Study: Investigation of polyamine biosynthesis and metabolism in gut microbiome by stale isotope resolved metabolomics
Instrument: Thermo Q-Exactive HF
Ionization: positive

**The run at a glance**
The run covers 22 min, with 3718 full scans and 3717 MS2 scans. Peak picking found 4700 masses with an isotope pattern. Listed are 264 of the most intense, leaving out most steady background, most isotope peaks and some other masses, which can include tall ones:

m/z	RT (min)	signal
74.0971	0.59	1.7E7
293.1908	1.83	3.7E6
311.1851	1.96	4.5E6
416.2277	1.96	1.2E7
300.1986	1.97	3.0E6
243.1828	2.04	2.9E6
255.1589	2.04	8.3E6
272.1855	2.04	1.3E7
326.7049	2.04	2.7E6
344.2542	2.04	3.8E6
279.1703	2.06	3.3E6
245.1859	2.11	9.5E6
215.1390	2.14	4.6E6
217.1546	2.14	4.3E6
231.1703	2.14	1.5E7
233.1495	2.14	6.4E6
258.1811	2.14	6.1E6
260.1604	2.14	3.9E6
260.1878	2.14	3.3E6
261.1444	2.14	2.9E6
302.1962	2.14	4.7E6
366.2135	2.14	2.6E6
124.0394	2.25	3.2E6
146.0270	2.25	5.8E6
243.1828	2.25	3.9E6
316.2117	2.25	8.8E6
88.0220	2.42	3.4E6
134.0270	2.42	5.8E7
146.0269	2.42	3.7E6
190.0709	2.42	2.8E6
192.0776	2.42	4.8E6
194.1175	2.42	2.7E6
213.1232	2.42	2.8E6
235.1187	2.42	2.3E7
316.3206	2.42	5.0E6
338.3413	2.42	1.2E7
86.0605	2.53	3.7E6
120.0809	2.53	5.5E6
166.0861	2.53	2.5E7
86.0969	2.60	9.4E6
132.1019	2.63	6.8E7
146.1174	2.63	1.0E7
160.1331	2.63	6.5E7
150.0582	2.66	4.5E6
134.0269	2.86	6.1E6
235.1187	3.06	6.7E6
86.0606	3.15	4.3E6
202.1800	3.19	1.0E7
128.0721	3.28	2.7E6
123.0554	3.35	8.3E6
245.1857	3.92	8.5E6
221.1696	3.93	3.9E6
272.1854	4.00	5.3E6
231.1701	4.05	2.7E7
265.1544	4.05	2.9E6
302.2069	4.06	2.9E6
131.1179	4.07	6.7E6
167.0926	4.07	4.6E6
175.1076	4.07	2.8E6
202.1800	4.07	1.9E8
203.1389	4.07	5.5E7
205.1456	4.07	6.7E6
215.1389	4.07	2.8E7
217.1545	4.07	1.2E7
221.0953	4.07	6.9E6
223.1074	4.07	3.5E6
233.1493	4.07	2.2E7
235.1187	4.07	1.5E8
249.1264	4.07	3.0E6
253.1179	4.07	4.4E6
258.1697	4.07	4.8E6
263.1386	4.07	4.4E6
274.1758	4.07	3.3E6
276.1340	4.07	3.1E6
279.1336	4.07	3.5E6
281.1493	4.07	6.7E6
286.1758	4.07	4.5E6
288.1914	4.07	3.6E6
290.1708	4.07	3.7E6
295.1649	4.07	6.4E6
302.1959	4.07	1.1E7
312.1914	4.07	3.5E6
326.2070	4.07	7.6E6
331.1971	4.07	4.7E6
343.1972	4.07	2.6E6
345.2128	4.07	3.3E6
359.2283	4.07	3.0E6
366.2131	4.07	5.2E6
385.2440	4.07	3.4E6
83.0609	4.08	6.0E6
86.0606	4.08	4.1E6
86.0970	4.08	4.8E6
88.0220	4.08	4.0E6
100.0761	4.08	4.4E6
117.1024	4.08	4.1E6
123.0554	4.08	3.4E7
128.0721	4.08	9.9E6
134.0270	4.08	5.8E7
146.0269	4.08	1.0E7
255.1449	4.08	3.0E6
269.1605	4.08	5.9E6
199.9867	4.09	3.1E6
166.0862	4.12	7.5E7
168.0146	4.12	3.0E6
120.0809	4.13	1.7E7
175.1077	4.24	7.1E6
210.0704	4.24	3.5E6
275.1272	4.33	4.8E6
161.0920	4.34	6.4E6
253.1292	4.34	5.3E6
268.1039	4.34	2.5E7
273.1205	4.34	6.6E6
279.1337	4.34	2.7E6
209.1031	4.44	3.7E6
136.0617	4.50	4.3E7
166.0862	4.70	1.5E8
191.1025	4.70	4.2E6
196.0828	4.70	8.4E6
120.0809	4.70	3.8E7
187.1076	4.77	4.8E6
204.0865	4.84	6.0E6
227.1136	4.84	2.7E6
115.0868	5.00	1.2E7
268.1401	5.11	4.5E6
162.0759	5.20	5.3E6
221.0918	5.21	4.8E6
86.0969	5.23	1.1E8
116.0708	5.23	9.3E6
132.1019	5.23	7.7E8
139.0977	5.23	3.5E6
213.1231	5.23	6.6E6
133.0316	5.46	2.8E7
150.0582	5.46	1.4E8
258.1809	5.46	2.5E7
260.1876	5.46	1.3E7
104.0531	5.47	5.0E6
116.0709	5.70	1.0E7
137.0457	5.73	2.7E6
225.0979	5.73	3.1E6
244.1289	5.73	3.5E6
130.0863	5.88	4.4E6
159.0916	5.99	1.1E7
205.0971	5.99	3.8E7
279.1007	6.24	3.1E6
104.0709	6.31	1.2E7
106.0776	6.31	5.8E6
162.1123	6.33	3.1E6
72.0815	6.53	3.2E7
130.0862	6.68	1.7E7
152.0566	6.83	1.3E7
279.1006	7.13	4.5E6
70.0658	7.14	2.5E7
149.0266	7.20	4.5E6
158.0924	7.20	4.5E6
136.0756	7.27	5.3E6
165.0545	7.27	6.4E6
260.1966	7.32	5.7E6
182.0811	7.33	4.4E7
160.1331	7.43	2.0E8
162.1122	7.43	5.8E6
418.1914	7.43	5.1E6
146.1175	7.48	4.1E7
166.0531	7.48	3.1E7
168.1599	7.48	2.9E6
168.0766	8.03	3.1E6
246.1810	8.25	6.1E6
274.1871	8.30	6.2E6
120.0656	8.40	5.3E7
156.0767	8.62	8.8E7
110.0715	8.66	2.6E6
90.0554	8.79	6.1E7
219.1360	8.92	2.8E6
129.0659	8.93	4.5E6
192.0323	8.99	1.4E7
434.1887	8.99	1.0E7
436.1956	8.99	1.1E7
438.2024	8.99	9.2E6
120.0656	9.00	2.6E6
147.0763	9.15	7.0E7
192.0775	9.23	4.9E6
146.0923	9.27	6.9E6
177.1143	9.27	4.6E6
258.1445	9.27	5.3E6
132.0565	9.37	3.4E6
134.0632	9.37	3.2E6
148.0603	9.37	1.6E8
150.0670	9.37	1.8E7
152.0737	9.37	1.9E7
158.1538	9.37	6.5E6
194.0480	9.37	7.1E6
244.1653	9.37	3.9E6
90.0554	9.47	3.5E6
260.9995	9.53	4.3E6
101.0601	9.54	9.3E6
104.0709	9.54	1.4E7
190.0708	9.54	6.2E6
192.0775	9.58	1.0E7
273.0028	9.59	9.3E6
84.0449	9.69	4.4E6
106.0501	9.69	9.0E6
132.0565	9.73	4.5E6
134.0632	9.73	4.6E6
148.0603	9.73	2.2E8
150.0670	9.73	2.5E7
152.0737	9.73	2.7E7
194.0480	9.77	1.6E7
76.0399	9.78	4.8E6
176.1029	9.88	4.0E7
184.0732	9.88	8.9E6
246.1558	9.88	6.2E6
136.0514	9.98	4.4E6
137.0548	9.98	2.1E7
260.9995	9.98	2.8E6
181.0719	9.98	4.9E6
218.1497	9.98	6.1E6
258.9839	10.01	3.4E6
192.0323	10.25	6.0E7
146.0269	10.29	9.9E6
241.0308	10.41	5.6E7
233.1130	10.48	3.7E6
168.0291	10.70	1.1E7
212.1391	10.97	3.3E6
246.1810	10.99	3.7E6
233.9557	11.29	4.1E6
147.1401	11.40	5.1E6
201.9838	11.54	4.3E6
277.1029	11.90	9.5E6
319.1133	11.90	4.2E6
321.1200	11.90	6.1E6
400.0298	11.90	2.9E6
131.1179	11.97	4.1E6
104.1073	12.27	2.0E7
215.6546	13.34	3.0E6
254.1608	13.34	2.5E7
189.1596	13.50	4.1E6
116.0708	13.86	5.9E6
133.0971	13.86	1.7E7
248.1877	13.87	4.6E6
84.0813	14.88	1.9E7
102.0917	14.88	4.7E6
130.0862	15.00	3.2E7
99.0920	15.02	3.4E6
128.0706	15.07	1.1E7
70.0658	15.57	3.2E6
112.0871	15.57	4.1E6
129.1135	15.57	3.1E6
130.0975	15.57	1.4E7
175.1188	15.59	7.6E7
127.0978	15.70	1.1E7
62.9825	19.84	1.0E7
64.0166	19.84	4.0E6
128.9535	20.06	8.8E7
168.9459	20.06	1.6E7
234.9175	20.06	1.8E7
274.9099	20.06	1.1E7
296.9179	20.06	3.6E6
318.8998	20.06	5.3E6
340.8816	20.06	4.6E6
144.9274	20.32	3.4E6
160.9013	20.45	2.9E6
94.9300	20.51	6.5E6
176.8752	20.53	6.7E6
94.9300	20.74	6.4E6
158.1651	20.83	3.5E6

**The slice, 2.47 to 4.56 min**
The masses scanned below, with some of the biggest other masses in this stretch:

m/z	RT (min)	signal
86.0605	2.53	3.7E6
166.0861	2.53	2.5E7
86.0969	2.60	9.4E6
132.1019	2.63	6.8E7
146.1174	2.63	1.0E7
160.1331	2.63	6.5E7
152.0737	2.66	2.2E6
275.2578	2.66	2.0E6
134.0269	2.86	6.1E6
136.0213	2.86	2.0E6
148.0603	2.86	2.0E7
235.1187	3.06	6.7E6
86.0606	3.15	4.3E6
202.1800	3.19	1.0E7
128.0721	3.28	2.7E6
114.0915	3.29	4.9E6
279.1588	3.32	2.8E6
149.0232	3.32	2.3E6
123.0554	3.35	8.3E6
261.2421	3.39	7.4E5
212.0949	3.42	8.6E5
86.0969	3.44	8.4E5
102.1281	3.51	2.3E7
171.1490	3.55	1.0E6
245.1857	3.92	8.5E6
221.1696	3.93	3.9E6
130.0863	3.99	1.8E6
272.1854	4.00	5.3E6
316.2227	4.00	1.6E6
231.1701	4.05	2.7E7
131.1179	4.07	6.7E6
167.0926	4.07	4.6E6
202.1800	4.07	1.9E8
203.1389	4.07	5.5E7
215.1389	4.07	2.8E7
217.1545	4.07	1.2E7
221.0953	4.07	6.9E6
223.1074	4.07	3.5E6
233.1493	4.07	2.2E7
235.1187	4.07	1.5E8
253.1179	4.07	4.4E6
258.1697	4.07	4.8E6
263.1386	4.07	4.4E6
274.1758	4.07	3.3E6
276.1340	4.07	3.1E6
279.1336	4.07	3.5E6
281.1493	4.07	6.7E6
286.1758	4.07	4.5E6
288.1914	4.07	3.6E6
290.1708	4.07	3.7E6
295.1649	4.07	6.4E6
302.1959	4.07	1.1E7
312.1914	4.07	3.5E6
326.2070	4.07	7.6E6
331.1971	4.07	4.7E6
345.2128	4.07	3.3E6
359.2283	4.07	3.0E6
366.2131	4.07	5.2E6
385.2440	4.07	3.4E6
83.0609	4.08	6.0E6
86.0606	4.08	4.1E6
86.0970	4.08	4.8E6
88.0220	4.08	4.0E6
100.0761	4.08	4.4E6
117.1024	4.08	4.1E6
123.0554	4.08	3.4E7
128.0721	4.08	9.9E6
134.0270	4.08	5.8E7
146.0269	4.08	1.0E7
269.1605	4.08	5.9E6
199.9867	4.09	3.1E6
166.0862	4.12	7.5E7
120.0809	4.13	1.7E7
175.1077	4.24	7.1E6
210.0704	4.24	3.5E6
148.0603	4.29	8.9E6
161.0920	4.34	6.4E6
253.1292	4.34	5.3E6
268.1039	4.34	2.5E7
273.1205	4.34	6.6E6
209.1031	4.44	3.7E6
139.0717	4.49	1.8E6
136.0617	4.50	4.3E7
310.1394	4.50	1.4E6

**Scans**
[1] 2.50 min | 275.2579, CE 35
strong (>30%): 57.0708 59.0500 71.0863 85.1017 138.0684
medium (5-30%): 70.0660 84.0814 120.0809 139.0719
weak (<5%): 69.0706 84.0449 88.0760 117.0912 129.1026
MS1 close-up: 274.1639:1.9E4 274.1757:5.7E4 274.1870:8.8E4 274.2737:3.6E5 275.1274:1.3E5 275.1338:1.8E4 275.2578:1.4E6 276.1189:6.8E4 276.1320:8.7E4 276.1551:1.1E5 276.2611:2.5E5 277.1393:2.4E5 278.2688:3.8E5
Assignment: Ion C16H35O3+, likely [M+H]+ of C16H34O3; structure open. Estimated probability 0.97.
Annotated peaks:
  57.0708: C4H9+
  59.0500: C3H7O+
  71.0863: C5H11+
  85.1017: C6H13+ loss of C10H22O3
  117.0912: C6H13O2+ loss of C10H22O
Chance of each structure for C16H34O3 [M+H]+:
  1-(1-decoxypropan-2-yloxy)propan-2-ol, CCCCCCCCCCOCC(C)OCC(C)O, p=0.10
  2-(2-decoxypropoxy)propan-1-ol, CCCCCCCCCCOC(C)COC(C)CO, p=0.06
  something else, p=0.84

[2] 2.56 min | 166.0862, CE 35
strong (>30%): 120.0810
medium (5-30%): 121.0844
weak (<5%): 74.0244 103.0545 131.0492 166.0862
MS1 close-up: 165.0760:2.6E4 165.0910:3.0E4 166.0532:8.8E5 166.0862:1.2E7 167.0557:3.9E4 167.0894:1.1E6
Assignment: Putatively Phenylalanine (C9H11NO2, [M+H]+): c1cccc(CC(N)C(=O)O)c1.
Annotated peaks:
  103.0545: C8H7+ loss of CH5NO2
  120.0810: C8H10N+ loss of CH2O2
  131.0492: C9H7O+ loss of H2O + NH3
  166.0862: C9H12NO2+ precursor

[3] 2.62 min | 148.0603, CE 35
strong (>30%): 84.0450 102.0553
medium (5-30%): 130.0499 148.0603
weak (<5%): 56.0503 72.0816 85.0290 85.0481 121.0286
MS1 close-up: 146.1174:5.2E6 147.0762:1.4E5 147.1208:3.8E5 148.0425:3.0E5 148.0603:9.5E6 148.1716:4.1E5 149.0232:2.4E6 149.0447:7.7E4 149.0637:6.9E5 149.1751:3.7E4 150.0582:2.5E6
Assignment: [M+H]+, C5H9NO4, NC(CCC(=O)O)C(=O)O, glutamic acid [level 2].
Annotated peaks:
  56.0503: C3H6N+ loss of C2H4O4
  84.0450: C4H6NO+ loss of CH2O2 + H2O
  85.0290: C4H5O2+ loss of CH5NO2
  102.0553: C4H8NO2+ loss of CH2O2
  130.0499: C5H8NO3+ loss of H2O
  148.0603: C5H10NO4+ precursor

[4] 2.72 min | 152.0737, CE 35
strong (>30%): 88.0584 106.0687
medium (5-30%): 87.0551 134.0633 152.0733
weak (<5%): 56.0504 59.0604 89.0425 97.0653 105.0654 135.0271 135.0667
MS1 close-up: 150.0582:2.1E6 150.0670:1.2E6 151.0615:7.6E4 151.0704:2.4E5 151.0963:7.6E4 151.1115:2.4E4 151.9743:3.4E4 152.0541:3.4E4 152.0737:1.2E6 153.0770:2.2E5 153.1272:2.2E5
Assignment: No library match. Formula: undetermined. Losses from the precursor: H2O to 134.0633, CH2O2 to 106.0687, CH2O2 + H2O to 88.0584.

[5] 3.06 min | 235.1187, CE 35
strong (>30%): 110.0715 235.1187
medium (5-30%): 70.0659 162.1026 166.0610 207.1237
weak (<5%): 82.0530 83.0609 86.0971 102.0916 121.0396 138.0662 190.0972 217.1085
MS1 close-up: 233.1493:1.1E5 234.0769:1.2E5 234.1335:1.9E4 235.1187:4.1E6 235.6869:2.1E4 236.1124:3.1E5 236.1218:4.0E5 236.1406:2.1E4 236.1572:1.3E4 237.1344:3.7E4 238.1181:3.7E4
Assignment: Level 2: Cyclo(his-pro) | C11H14N4O2 | [M+H]+ | O=C1NC(Cc2cnc[nH]2)C(=O)N2CCCC12.
Annotated peaks:
  70.0659: C4H8N+ loss of C7H7N3O2
  110.0715: C5H8N3+ loss of C6H7NO2
  138.0662: C6H8N3O+ loss of C5H7NO
  162.1026: C9H12N3+ loss of C2H3NO2
  166.0610: C7H8N3O2+ loss of C4H7N
  190.0972: C10H12N3O+ loss of CH3NO
  207.1237: C10H15N4O+ loss of CO
  217.1085: C11H13N4O+ loss of H2O
  235.1187: C11H15N4O2+ precursor

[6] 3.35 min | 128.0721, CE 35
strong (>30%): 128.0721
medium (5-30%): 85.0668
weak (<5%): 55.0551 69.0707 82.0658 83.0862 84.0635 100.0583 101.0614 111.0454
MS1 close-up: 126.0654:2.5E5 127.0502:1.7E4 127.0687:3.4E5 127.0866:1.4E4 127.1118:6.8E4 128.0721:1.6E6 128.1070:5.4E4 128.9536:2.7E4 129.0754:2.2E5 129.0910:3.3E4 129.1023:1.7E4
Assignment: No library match. Formula: undetermined. Losses from the precursor: HCN to 101.0614, HNCO to 85.0668, CH2O2 to 82.0658. By mass alone: 82.0658 C5H8N+.

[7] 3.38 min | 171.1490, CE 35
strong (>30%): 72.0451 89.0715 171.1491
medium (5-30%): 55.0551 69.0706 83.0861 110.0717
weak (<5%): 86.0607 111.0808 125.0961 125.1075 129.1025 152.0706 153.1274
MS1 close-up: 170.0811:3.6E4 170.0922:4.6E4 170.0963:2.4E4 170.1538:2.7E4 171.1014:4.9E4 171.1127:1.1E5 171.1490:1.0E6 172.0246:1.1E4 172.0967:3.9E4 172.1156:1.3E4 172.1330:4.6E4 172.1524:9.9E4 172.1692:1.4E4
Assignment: Ion C9H19N2O+, likely [M+H]+ of C9H18N2O; structure open. Estimated probability 0.88.
Annotated peaks:
  55.0551: C4H7+ loss of C5H12N2O
  69.0706: C5H9+ loss of C4H10N2O
  72.0451: C3H6NO+ loss of C6H13N
  83.0861: C6H11+ loss of C3H8N2O
  89.0715: C3H9N2O+ loss of C6H10
  111.0808: C7H11O+ loss of C2H8N2
  125.1075: C7H13N2+ loss of C2H6O
  129.1025: C6H13N2O+ loss of C3H6
  171.1491: C9H19N2O+ precursor
Chance of each structure for C9H18N2O [M+H]+:
  3-Cyclohexyl-1,1-dimethylurea, CN(C)C(=O)NC1CCCCC1, p=0.27
  something else, p=0.73

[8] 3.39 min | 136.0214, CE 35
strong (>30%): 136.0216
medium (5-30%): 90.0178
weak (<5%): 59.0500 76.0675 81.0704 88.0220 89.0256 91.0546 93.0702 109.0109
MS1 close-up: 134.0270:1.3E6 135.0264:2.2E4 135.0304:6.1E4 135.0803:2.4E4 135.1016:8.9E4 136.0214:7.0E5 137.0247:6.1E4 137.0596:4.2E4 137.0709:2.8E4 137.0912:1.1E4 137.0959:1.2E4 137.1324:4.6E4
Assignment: Tentative composition C7H6NS+. This spectrum alone may not be enough to confirm it.

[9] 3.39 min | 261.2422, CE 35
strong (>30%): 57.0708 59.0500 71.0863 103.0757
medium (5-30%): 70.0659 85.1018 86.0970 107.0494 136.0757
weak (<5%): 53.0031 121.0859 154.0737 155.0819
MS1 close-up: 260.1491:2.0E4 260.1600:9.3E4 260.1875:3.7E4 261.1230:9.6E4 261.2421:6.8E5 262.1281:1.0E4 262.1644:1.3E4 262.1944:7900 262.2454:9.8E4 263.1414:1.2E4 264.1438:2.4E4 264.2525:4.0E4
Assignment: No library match. Formula: undetermined. By mass alone: 103.0757 C5H11O2+, 85.1018 C6H13+.

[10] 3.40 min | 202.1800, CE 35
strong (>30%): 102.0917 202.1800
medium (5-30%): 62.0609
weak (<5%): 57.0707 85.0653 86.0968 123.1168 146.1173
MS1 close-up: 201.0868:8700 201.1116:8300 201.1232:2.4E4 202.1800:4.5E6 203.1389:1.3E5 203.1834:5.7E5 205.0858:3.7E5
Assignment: Likely 4-Hydroxy-1-(2-hydroxyethyl)-2,2,6,6-tetramethylpiperidine, CC1(C)CC(O)CC(C)(C)N1CCO (C11H23NO2, [M+H]+). Estimated probability 0.78. Class: Piperidines.
Annotated peaks:
  62.0609: C2H8NO+ loss of C9H16O
  85.0653: C5H9O+ loss of C6H15NO
  102.0917: C5H12NO+ loss of C6H12O
  123.1168: C9H15+
  202.1800: C11H24NO2+ precursor
Chance of each structure for C11H23NO2 [M+H]+:
  4-Hydroxy-1-(2-hydroxyethyl)-2,2,6,6-tetramethylpiperidine, CC1(C)CC(O)CC(C)(C)N1CCO, p=0.78
  1-(2-hydroxyethyl)-2,2,5,6-tetramethylpiperidin-4-ol, CC1C(O)CC(C)(C)N(CCO)C1C, p=0.04
  1-(2-hydroxyethyl)-2,2,5,5-tetramethylpiperidin-4-ol, CC1(C)CN(CCO)C(C)(C)CC1O, p=0.04
  something else, p=0.14

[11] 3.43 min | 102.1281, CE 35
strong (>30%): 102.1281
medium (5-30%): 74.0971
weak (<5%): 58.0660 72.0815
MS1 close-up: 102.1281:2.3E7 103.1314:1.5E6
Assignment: Likely Triethylamine, CCN(CC)CC (C6H15N, [M+H]+). Estimated probability 0.77.
Annotated peaks:
  58.0660: C3H8N+ loss of C3H8
  72.0815: C4H10N+ loss of C2H6
  74.0971: C4H12N+ loss of C2H4
  102.1281: C6H16N+ precursor
Chance of each structure for C6H15N [M+H]+:
  Triethylamine, CCN(CC)CC, p=0.77
  something else, p=0.23

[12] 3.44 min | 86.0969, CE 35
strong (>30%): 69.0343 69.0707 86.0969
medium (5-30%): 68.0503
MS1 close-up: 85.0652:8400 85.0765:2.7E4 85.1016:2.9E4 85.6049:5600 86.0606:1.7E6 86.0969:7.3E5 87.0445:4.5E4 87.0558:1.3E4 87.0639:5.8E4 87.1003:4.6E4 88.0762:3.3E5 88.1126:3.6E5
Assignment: Tentative composition C5H12N+. The spectrum may be mixed.

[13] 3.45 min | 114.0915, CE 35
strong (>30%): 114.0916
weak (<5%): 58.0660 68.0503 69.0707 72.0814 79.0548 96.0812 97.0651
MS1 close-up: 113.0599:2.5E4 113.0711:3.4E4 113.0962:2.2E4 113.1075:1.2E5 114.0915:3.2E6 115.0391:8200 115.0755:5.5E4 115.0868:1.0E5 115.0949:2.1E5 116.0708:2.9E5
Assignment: Likely Caprolactam, OC1=NCCCCC1 (C6H11NO, [M+H]+). Estimated probability 0.72.
Annotated peaks:
  58.0660: C3H8N+ loss of C3H4O
  68.0503: C4H6N+ loss of C2H6O
  69.0707: C5H9+ loss of CH3NO
  72.0814: C4H10N+ loss of C2H2O
  79.0548: C6H7+ loss of H2O + NH3
  96.0812: C6H10N+ loss of H2O
  97.0651: C6H9O+ loss of NH3
  114.0916: C6H12NO+ precursor
Chance of each structure for C6H11NO [M+H]+:
  Caprolactam, OC1=NCCCCC1, p=0.72
  something else, p=0.28

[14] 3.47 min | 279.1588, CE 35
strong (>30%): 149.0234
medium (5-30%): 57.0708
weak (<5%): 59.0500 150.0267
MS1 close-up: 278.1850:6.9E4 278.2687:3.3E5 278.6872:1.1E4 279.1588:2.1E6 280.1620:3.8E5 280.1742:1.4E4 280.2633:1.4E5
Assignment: Tentatively Dibutyl phthalate, CCCCOC(=O)c1ccccc1C(=O)OCCCC or a related isomer (C16H22O4, [M+H]+). Estimated probability 0.55.
Annotated peaks:
  57.0708: C4H9+
  149.0234: C8H5O3+ loss of C8H18O

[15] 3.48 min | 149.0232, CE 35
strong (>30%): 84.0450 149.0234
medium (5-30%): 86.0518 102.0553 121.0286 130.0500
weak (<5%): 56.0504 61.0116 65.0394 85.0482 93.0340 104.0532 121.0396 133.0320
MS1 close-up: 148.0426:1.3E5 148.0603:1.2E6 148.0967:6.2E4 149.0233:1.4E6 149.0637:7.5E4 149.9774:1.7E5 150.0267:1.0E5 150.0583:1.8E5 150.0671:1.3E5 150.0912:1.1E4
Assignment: Tentative composition C8H5O3+. May be an in-source fragment.

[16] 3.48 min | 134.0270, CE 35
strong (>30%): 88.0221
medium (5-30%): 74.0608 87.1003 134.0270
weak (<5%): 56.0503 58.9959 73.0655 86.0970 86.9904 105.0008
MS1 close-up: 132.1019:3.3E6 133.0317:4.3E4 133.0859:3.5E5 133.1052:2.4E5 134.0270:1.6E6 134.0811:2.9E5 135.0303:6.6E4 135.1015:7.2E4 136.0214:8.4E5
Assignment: Likely Thiazolidine-4-carboxylic acid, O=C(O)C1CSCN1 (C4H7NO2S, [M+H]+). Estimated probability 0.72.
Annotated peaks:
  74.0608: C3H8NO+ loss of COS
  88.0221: C3H6NS+ loss of CH2O2
  134.0270: C4H8NO2S+ precursor
Chance of each structure for C4H7NO2S [M+H]+:
  Thiazolidine-4-carboxylic acid, O=C(O)C1CSCN1, p=0.72
  3,4-dihydro-2H-1,3-thiazole-1-carboxylic acid, O=C(O)S1=CCNC1, p=0.06
  1,3-thiazolidin-4-yl formate, O=COC1CSCN1, p=0.03
  something else, p=0.19

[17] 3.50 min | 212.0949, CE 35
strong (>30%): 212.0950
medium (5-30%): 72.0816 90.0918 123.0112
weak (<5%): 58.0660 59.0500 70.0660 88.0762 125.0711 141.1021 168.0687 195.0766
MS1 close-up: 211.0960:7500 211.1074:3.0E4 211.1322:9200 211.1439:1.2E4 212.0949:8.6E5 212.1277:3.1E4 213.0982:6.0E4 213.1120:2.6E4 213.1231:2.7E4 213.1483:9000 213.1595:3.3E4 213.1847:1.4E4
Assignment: The ion is C7H18NO4S+. Estimated probability 1.00.
Annotated peaks:
  58.0660: C3H8N+ loss of C4H10O4S
  59.0500: C3H7O+ loss of C4H11NO3S
  70.0660: C4H8N+
  72.0816: C4H10N+ loss of C3H8O4S
  88.0762: C4H10NO+ loss of C3H8O3S
  90.0918: C4H12NO+ loss of C3H6O3S
  123.0112: C3H7O3S+ loss of C4H11NO
  168.0687: C5H14NO3S+ loss of C2H4O
  212.0950: C7H18NO4S+ precursor

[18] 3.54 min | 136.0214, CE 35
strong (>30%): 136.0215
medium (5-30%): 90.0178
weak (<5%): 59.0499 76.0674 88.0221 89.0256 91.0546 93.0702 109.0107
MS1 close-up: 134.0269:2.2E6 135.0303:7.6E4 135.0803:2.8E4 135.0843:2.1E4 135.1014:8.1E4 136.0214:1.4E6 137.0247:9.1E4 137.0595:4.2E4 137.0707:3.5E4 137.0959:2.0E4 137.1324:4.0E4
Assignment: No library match. Formula: undetermined. Losses from the precursor: HCN to 109.0107.

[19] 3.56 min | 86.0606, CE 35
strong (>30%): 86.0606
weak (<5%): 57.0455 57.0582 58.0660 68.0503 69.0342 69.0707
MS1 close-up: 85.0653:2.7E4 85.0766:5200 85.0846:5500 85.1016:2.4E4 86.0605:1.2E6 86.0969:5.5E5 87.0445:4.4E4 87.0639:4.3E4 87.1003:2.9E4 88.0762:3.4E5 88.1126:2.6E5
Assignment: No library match. Formula: undetermined. Losses from the precursor: NH3 to 69.0342, H2O to 68.0503, CO to 58.0660.

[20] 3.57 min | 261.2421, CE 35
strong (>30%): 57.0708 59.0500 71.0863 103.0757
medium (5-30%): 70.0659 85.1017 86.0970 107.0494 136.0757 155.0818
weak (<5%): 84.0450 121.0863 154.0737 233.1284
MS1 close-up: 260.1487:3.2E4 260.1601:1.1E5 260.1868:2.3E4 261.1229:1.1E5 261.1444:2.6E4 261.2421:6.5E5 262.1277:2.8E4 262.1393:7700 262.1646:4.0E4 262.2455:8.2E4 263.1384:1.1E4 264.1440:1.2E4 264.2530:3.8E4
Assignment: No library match. Formula: undetermined. By mass alone: 103.0757 C5H11O2+, 85.1017 C6H13+.

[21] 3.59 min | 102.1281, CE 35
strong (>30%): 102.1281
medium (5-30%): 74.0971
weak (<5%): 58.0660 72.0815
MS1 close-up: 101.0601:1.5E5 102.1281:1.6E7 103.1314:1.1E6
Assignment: Likely Triethylamine, CCN(CC)CC (C6H15N, [M+H]+). Estimated probability 0.77. Class: Organonitrogen compounds.
Annotated peaks:
  58.0660: C3H8N+ loss of C3H8
  72.0815: C4H10N+ loss of C2H6
  74.0971: C4H12N+ loss of C2H4
  102.1281: C6H16N+ precursor
Chance of each structure for C6H15N [M+H]+:
  Triethylamine, CCN(CC)CC, p=0.77
  something else, p=0.23

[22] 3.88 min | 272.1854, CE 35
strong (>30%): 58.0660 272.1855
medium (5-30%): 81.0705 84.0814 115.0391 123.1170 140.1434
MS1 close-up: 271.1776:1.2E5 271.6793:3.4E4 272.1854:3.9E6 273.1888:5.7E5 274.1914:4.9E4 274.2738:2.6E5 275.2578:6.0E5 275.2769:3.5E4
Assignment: Ion C14H26NO4+, likely [M+H]+ of C14H25NO4; structure open. Estimated probability 0.98.
Annotated peaks:
  58.0660: C3H8N+
  81.0705: C6H9+ loss of C8H17NO4
  84.0814: C5H10N+ loss of C9H16O4
  115.0391: C5H7O3+ loss of C9H19NO
  123.1170: C9H15+ loss of C5H11NO4
  140.1434: C9H18N+ loss of C5H8O4
  272.1855: C14H26NO4+ precursor
Chance of each structure for C14H25NO4 [M+H]+:
  COC(=O)CCC(=O)OC1CC(C)(C)NC(C)(C)C1, p=0.25
  CC1(C)CC(OC(=O)CCCC(=O)O)CC(C)(C)N1, p=0.23
  CC(CC(=O)OC1CC(C)(C)NC(C)(C)C1)C(=O)O, p=0.04
  something else, p=0.48

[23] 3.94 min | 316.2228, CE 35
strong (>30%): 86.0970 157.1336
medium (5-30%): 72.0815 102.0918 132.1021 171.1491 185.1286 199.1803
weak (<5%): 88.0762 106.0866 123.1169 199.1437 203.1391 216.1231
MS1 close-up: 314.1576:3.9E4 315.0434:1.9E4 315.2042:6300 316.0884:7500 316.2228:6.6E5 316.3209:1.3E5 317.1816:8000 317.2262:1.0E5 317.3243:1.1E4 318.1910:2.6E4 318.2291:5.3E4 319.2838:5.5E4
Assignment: Tentatively Ala-Leu-Ile, CCC(C)C(NC(=O)C(CC(C)C)NC(=O)C(C)N)C(=O)O or a related isomer (C15H29N3O4, [M+H]+). Estimated probability 0.51.
Annotated peaks:
  72.0815: C4H10N+
  86.0970: C5H12N+
  102.0918: C5H12NO+
  106.0866: C4H12NO2+
  132.1021: C6H14NO2+ loss of C9H16N2O2
  157.1336: C8H17N2O+ loss of C7H13NO3
  171.1491: C9H19N2O+ loss of C6H11NO3
  185.1286: C9H17N2O2+ loss of C6H13NO2
  199.1803: C11H23N2O+ loss of C4H7NO3

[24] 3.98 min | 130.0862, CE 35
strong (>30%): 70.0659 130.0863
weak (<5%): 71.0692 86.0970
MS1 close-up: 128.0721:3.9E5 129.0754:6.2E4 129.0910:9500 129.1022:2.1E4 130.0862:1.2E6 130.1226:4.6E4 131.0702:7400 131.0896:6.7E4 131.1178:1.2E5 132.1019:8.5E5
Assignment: The ion is C6H12NO2+. Estimated probability 1.00.
Annotated peaks:
  70.0659: C4H8N+ loss of C2H4O2
  86.0970: C5H12N+ loss of CO2
  130.0863: C6H12NO2+ precursor
Chance of each structure for C6H11NO2 [M+H]+:
  O=C(O)CC1CCCN1, p=0.11
  something else, p=0.89

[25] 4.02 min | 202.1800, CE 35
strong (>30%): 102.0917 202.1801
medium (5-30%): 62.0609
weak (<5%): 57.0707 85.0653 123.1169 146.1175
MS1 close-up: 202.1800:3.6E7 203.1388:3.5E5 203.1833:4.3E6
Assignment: [M+H]+, C11H23NO2, CC1(C)CC(O)CC(C)(C)N1CCO, 4-Hydroxy-1-(2-hydroxyethyl)-2,2,6,6-tetramethylpiperidine [level 2].
Annotated peaks:
  62.0609: C2H8NO+ loss of C9H16O
  85.0653: C5H9O+ loss of C6H15NO
  102.0917: C5H12NO+ loss of C6H12O
  123.1169: C9H15+
  146.1175: C7H16NO2+ loss of C4H8
  202.1801: C11H24NO2+ precursor

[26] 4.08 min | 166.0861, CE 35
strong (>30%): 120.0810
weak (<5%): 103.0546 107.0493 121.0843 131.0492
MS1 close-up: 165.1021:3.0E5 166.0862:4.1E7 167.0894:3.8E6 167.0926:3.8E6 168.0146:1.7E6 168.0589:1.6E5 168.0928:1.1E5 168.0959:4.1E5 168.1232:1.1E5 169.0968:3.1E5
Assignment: [M+H]+, C9H11NO2, NC(Cc1ccccc1)C(=O)O, Phenylalanine [level 2].
Annotated peaks:
  103.0546: C8H7+ loss of CH5NO2
  107.0493: C7H7O+ loss of C2H5NO
  120.0810: C8H10N+ loss of CH2O2
  131.0492: C9H7O+ loss of H2O + NH3

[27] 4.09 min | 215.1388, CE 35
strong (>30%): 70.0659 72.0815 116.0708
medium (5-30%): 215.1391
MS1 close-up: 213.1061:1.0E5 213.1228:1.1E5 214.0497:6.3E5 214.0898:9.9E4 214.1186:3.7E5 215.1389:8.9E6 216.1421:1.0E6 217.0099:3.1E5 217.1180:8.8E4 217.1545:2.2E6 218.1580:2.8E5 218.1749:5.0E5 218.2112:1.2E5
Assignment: Ion C10H19N2O3+, likely [M+H]+ of C10H18N2O3; structure open. Estimated probability 0.99. Class: Carboxylic acids and derivatives.
Annotated peaks:
  70.0659: C4H8N+ loss of C6H11NO3
  72.0815: C4H10N+ loss of C6H9NO3
  116.0708: C5H10NO2+ loss of C5H9NO
  215.1391: C10H19N2O3+ precursor
Chance of each structure for C10H18N2O3 [M+H]+:
  H-Pro-Val-OH, CC(C)C(NC(=O)C1CCCN1)C(=O)O, p=0.11
  something else, p=0.89

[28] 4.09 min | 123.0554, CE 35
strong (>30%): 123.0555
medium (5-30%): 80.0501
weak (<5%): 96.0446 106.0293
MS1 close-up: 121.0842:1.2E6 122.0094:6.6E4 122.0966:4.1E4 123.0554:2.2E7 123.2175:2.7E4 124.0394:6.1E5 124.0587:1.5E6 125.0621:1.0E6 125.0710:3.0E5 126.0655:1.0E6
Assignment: Best structure, with high confidence: Nicotinamide, NC(=O)c1cccnc1 (C6H6N2O, [M+H]+). Estimated probability 0.91.
Annotated peaks:
  80.0501: C5H6N+ loss of HNCO
  96.0446: C5H6NO+ loss of HCN
  106.0293: C6H4NO+ loss of NH3
  123.0555: C6H7N2O+ precursor
Chance of each structure for C6H6N2O [M+H]+:
  Nicotinamide, NC(=O)c1cccnc1, p=0.91
  something else, p=0.09

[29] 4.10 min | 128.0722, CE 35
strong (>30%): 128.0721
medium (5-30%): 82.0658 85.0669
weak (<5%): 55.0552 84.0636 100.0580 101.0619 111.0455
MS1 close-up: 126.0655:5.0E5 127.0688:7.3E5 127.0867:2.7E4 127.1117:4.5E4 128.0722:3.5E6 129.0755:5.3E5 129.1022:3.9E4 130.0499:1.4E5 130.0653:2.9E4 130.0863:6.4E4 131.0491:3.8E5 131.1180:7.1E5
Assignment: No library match. Formula: undetermined. Losses from the precursor: HNCO to 85.0669. By mass alone: 82.0658 C5H8N+.

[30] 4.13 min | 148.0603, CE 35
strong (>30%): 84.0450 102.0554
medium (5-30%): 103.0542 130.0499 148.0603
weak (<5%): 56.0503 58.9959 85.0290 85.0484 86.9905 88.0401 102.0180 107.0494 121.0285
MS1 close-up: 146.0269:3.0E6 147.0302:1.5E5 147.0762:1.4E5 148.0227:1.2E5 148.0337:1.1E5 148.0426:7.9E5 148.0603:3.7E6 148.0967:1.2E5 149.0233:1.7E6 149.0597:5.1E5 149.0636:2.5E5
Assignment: [M+H]+ of glutamic acid (C5H9NO4); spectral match. NC(CCC(=O)O)C(=O)O.
Annotated peaks:
  56.0503: C3H6N+ loss of C2H4O4
  84.0450: C4H6NO+ loss of CH2O2 + H2O
  85.0290: C4H5O2+ loss of CH5NO2
  102.0554: C4H8NO2+ loss of CH2O2
  130.0499: C5H8NO3+ loss of H2O
  148.0603: C5H10NO4+ precursor

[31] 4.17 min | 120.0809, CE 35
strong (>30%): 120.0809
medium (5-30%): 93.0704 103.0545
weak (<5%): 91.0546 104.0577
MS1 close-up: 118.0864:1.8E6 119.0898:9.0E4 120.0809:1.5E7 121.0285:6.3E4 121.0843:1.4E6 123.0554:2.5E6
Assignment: Comes out with scan 26, whose fragments include this mass, so it may be a piece formed before the scan. From this scan alone: The ion is C8H10N+. Estimated probability 1.00.
Annotated peaks:
  91.0546: C7H7+ loss of CH3N
  93.0704: C7H9+ loss of HCN
  103.0545: C8H7+ loss of NH3
  120.0809: C8H10N+ precursor

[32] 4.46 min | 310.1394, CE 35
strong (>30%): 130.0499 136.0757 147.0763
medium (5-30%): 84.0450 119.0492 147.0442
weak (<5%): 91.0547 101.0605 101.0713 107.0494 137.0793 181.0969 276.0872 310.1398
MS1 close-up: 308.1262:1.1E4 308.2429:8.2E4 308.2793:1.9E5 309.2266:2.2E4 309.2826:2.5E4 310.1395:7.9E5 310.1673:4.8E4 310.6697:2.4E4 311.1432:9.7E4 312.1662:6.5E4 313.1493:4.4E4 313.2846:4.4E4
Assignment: Likely tyrosylglutamine, NC(=O)CCC(NC(=O)C(N)Cc1ccc(O)cc1)C(=O)O or a close isomer (C14H19N3O5, [M+H]+). Estimated probability 0.77.
Annotated peaks:
  84.0450: C4H6NO+
  91.0547: C7H7+
  101.0713: C4H9N2O+
  119.0492: C8H7O+ loss of C6H13N3O4
  130.0499: C5H8NO3+ loss of C9H12N2O2
  136.0757: C8H10NO+ loss of C6H10N2O4
  147.0442: C9H7O2+ loss of C5H13N3O3
  147.0763: C5H11N2O3+ loss of C9H9NO2
  181.0969: C9H13N2O2+ loss of C5H7NO3
  310.1398: C14H20N3O5+ precursor

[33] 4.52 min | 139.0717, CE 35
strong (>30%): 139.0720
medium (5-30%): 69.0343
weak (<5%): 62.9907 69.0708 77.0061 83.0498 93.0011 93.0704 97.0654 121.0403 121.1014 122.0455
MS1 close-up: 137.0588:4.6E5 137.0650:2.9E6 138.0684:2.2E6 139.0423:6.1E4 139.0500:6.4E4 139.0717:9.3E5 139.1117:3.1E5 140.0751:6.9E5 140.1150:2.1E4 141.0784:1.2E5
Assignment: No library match. Formula: undetermined.

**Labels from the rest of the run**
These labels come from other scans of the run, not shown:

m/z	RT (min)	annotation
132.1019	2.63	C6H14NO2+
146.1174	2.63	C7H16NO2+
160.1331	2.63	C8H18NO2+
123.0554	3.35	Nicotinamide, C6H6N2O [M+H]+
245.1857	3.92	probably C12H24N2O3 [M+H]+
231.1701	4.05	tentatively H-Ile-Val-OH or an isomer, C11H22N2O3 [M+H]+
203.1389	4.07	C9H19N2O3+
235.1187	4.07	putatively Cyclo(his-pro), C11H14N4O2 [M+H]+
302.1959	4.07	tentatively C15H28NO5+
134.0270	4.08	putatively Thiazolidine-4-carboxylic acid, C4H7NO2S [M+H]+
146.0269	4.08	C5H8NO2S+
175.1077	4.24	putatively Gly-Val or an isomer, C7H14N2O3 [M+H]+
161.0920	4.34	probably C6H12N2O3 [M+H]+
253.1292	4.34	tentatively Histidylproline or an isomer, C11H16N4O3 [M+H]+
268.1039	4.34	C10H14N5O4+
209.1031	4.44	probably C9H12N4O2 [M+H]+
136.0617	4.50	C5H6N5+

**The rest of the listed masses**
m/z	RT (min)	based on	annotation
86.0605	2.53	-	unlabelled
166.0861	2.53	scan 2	putatively Phenylalanine, C9H11NO2 [M+H]+
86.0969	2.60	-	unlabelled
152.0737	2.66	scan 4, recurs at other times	unlabelled (perhaps background, or a peak's tail)
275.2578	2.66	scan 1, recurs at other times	probably C16H34O3 [M+H]+ (perhaps background, or a peak's tail)
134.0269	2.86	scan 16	likely Thiazolidine-4-carboxylic acid, C4H7NO2S [M+H]+
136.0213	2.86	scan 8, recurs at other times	tentatively C7H6NS+ (perhaps background, or a peak's tail)
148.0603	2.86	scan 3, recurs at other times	putatively glutamic acid, C5H9NO4 [M+H]+ (perhaps background, or a peak's tail)
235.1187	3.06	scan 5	putatively Cyclo(his-pro), C11H14N4O2 [M+H]+
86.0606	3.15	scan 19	unlabelled
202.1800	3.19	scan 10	likely 4-Hydroxy-1-(2-hydroxyethyl)-2,2,6,6-tetramethylpiperidine, C11H23NO2 [M+H]+, usually a lab contaminant
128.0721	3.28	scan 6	unlabelled
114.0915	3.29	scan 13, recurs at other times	likely Caprolactam, C6H11NO [M+H]+, usually a lab contaminant (perhaps background, or a peak's tail)
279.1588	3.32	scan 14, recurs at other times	tentatively Dibutyl phthalate or an isomer, C16H22O4 [M+H]+, usually a lab contaminant (perhaps background, or a peak's tail)
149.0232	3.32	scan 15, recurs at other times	tentatively C8H5O3+ (perhaps background, or a peak's tail)
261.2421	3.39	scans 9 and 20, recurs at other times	unlabelled (perhaps background, or a peak's tail)
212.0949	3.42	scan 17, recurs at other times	C7H18NO4S+ (perhaps background, or a peak's tail)
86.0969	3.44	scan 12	tentatively C5H12N+ (the spectrum may be mixed)
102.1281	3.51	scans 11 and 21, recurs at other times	likely Triethylamine, C6H15N [M+H]+, usually a lab contaminant (perhaps background, or a peak's tail)
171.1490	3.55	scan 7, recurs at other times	probably C9H18N2O [M+H]+ (perhaps background, or a peak's tail)
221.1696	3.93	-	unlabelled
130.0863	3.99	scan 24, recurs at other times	C6H12NO2+ (perhaps background, or a peak's tail)
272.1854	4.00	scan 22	probably C14H25NO4 [M+H]+
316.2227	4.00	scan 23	tentatively Ala-Leu-Ile or an isomer, C15H29N3O4 [M+H]+
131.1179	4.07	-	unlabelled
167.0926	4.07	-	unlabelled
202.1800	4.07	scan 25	putatively 4-Hydroxy-1-(2-hydroxyethyl)-2,2,6,6-tetramethylpiperidine, C11H23NO2 [M+H]+, usually a lab contaminant
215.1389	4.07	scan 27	probably C10H18N2O3 [M+H]+
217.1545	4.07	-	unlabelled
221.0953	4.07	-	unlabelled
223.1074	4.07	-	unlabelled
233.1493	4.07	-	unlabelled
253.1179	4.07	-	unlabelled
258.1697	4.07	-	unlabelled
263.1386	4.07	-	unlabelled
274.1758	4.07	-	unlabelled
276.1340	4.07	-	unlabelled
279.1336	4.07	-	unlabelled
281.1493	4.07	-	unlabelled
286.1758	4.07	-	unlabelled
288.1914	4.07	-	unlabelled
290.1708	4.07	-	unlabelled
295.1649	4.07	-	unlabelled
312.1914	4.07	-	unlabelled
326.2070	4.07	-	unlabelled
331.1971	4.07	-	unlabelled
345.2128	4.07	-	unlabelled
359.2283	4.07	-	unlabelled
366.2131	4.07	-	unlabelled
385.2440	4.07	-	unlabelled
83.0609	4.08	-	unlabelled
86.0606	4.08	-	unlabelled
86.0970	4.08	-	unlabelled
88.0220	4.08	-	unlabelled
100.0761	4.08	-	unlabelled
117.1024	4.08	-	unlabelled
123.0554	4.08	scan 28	Nicotinamide, C6H6N2O [M+H]+
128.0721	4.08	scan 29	unlabelled
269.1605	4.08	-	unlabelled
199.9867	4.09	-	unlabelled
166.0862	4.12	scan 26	putatively Phenylalanine, C9H11NO2 [M+H]+
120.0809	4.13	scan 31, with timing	C8H10N+, probably an in-source fragment of the molecule that gives 166.0862 (putatively Phenylalanine)
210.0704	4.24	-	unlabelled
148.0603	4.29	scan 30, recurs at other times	putatively glutamic acid, C5H9NO4 [M+H]+ (perhaps background, or a peak's tail)
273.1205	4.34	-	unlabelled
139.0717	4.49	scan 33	unlabelled
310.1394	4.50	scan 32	likely tyrosylglutamine or an isomer, C14H19N3O5 [M+H]+

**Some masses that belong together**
- At 4.12 min, 2 masses probably come from one molecule, putatively Phenylalanine (C9H11NO2): 166.0862 [M+H]+ and 120.0809 fragment.